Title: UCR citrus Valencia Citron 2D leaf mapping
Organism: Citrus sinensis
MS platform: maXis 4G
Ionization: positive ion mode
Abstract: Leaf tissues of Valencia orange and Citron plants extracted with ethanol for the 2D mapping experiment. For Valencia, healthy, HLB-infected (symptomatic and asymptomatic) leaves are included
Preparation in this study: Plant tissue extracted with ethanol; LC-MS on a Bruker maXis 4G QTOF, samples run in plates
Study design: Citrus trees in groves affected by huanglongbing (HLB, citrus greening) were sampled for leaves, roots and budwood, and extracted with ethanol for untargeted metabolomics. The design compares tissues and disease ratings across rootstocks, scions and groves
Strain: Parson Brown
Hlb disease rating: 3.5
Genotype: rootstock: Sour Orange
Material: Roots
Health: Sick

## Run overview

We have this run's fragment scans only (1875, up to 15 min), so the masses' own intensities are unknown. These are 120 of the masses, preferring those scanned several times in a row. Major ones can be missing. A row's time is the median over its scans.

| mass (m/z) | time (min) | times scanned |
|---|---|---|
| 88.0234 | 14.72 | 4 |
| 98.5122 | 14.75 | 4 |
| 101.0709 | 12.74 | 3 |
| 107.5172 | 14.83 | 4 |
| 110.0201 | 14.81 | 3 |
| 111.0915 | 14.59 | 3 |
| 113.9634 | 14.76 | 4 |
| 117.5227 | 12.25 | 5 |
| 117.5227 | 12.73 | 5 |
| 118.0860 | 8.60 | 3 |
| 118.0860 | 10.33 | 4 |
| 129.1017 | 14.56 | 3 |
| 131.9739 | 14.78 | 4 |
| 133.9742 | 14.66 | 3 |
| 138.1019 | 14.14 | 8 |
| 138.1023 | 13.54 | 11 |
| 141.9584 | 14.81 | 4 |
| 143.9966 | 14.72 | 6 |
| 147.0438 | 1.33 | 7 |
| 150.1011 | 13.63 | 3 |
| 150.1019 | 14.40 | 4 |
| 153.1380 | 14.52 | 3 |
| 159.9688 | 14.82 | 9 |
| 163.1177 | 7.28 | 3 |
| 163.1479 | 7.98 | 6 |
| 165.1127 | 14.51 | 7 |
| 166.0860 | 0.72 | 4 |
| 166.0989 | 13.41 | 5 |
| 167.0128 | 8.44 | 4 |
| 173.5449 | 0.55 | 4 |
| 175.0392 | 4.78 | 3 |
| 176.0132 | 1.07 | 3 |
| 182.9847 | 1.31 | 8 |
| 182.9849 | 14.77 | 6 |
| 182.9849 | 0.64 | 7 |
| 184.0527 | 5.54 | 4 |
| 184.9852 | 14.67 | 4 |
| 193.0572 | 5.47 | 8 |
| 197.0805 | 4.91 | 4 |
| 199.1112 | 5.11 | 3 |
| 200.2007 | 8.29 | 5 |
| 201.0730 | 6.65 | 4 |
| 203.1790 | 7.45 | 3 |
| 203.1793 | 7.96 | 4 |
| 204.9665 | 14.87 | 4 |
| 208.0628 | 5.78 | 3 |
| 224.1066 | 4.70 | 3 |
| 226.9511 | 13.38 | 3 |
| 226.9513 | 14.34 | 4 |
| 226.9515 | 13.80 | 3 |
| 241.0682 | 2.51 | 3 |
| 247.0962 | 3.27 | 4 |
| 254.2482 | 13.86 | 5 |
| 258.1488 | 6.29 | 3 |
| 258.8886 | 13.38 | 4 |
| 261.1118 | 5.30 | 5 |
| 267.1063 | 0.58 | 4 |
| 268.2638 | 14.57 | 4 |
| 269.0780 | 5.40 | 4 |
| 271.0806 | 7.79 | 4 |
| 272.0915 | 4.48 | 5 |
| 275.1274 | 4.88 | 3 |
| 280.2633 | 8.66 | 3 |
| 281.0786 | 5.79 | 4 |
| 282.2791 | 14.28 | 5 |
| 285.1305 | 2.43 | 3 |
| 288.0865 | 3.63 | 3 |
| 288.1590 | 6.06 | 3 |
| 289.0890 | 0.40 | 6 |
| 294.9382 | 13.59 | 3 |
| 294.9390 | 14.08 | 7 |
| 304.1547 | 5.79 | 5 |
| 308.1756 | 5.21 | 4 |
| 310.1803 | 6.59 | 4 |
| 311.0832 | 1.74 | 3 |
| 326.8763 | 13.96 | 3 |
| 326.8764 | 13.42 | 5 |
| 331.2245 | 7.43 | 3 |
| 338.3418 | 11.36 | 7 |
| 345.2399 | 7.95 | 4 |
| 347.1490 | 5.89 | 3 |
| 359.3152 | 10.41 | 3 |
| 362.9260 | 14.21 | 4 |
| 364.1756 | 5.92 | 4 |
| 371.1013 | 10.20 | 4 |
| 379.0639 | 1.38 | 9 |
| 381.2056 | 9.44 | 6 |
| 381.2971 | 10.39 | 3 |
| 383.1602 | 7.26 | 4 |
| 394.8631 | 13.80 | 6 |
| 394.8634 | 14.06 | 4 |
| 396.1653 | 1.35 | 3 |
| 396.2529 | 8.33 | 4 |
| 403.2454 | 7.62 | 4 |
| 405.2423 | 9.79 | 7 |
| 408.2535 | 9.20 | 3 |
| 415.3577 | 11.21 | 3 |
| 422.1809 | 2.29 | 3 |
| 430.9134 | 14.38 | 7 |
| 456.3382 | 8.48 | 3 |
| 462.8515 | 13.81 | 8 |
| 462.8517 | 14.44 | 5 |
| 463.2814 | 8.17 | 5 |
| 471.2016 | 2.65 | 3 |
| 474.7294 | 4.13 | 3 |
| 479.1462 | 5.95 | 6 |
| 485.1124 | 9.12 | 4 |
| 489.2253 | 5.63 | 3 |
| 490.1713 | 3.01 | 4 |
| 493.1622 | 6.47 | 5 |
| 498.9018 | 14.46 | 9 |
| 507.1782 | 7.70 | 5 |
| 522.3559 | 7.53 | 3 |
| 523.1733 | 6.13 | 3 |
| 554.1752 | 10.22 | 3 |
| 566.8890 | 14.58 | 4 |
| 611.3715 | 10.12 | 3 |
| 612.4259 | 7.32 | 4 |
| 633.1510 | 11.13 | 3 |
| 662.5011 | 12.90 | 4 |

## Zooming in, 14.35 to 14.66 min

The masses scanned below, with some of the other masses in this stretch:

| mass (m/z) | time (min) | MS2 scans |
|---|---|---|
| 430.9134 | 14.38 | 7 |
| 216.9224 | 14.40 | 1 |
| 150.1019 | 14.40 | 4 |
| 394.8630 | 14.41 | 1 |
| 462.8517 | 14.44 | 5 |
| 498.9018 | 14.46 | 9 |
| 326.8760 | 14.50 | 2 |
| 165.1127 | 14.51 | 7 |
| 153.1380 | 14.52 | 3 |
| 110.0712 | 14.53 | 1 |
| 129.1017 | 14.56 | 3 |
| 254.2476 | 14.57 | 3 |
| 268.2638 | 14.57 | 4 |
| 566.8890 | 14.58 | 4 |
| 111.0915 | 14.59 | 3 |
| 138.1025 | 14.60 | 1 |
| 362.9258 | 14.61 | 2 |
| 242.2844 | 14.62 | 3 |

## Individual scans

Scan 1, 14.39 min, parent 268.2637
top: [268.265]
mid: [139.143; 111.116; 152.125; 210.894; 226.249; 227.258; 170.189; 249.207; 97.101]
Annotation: Best ion formula, uncertain: C17H34NO+.

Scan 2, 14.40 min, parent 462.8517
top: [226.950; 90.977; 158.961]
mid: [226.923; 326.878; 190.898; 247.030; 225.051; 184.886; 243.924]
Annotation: Reads as inorganic or metal-containing ion.

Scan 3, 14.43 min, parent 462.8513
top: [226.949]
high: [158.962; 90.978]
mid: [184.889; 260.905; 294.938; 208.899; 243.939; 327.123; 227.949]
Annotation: Reads as inorganic or metal-containing ion.

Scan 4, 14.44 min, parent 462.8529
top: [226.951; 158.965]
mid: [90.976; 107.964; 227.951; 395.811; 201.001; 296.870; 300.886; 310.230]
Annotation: Reads as inorganic or metal-containing ion. This scan alone may not settle the call.

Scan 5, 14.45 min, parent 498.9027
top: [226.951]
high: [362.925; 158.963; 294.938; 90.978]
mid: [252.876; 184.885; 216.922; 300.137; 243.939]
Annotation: Reads as salt cluster ion. This scan alone may not settle the call.

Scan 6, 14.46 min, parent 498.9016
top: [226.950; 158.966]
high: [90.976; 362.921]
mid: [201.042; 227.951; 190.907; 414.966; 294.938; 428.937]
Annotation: Reads as salt cluster ion. This scan alone may not settle the call.

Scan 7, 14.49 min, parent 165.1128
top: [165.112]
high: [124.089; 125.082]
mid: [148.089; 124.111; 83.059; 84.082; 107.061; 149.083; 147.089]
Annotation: Ion formula C8H13N4+; adduct and structure open. This scan alone may not settle the call.

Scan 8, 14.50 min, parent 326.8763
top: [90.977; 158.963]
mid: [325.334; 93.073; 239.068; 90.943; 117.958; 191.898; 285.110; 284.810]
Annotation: Reads as salt cluster ion (C2H4O4Cl2F3Na3K+).

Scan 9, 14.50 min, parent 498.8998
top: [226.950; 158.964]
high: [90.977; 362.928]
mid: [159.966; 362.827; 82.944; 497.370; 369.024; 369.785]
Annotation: Reads as salt cluster ion.

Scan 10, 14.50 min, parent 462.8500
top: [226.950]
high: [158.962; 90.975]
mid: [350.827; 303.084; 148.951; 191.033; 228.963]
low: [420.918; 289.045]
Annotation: Reads as inorganic or metal-containing ion.

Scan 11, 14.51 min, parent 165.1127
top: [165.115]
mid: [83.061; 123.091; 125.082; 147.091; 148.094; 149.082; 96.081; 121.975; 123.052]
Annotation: Best ion formula, uncertain: C8H13N4+. This scan alone may not settle the call.
Annotated peaks:
  83.061 = C4H7N2+ (C4H6N2 lost)
  96.081 = C6H10N+ (C2H3N3 lost)
  123.091 = C7H11N2+ (CH2N2 lost)
  125.082 = C5H9N4+ (C3H4 lost)
  149.082 = C7H9N4+ (CH4 lost)
  165.115 = precursor

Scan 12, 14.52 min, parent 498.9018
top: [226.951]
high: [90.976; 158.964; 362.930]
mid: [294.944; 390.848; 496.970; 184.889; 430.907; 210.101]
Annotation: Reads as salt cluster ion.

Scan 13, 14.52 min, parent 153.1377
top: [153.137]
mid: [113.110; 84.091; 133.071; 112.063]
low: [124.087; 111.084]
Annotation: Best ion formula, uncertain: C9H17N2+. This scan alone may not settle the call.

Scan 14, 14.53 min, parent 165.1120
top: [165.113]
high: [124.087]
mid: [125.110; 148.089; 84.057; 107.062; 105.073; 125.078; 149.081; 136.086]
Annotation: Best ion formula, uncertain: C8H13N4+. This scan alone may not settle the call.

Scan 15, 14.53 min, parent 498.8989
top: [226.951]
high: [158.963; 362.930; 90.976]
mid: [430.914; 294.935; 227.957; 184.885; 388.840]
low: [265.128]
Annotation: Reads as salt cluster ion.

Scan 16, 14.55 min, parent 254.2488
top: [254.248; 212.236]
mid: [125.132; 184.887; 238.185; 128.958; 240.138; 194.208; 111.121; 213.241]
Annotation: Best ion formula, uncertain: C16H32NO+. This scan alone may not settle the call.

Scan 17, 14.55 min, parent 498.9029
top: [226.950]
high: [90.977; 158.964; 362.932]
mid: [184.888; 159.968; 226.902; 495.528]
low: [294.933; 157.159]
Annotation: Reads as salt cluster ion.

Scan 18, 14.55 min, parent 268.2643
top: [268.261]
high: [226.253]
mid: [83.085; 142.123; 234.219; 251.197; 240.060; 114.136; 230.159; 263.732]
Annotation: Best ion formula, uncertain: C17H34NO+.

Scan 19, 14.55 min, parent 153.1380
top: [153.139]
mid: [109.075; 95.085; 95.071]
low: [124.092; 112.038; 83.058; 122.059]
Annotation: Best ion formula, uncertain: C9H17N2+.

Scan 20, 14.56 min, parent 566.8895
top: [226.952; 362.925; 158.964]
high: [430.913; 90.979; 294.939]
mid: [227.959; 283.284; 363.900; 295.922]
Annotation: Reads as salt cluster ion.

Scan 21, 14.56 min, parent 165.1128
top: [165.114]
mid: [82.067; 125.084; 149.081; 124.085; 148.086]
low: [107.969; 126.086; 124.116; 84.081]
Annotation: Best ion formula, uncertain: C8H13N4+.

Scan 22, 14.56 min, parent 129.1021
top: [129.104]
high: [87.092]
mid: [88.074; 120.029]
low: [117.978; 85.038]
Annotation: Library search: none. Candidate ion formulas, none certain: C6H13N2O+, score 0.16. Mass differences fit C2H2O to 87.092. Low-mass fragments fit 88.074 C4H10NO+, 87.092 C4H11N2+, 85.038 C3H5N2O+.

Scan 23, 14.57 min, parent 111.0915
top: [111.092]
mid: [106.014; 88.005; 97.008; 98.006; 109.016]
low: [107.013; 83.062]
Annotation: Best ion formula, uncertain: C6H11N2+.

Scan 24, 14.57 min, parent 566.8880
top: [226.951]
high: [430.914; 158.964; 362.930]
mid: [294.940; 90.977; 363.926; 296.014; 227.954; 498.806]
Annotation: Reads as salt cluster ion.

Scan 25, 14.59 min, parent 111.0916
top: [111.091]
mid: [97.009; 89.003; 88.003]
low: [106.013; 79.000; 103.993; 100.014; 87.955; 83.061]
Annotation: Best ion formula, uncertain: C6H11N2+. This scan alone may not settle the call.

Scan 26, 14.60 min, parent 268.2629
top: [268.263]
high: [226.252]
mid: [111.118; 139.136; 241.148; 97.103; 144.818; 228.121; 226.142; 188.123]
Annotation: Best ion formula, uncertain: C17H34NO+.

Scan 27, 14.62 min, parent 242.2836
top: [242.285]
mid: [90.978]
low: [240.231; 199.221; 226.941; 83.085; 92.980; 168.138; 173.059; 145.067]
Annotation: Ion formula C16H36N+; adduct and structure open. This scan alone may not settle the call.

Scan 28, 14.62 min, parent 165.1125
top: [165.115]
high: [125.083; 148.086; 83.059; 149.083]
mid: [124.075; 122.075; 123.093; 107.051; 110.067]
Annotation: Best ion formula, uncertain: C8H13N4+.
Annotated peaks:
  83.059 = C4H7N2+ (C4H6N2 lost)
  125.083 = C5H9N4+ (C3H4 lost)
  148.086 = C8H10N3+ (NH3 lost)
  149.083 = C7H9N4+ (CH4 lost)
  165.115 = precursor

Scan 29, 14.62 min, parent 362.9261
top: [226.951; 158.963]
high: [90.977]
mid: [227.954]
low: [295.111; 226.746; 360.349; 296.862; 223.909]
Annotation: Reads as salt cluster ion.

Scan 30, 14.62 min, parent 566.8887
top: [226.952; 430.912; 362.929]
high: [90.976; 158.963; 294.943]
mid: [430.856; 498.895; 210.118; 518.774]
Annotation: Reads as salt cluster ion.

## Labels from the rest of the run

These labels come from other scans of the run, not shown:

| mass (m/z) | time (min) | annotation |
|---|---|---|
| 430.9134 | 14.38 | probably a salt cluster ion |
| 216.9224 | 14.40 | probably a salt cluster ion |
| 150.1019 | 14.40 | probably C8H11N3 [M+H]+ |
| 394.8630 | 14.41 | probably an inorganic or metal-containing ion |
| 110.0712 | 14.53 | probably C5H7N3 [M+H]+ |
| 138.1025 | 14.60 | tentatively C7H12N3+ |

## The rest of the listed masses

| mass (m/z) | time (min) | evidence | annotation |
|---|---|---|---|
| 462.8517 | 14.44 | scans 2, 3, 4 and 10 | probably an inorganic or metal-containing ion |
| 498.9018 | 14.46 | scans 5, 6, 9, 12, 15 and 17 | probably a salt cluster ion |
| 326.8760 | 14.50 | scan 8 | probably a salt cluster ion |
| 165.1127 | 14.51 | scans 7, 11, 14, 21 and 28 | probably C8H13N4+ |
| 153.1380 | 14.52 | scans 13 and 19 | tentatively C9H17N2+ |
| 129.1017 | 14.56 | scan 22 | unlabelled |
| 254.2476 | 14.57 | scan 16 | tentatively C16H32NO+ |
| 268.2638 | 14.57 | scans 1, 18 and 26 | tentatively C17H34NO+ |
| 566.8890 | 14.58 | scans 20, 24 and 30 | probably a salt cluster ion |
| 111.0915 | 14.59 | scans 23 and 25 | tentatively C6H11N2+ |
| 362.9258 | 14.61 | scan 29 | probably a salt cluster ion |
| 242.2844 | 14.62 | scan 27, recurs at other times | probably C16H36N+ (perhaps background, or a peak's tail) |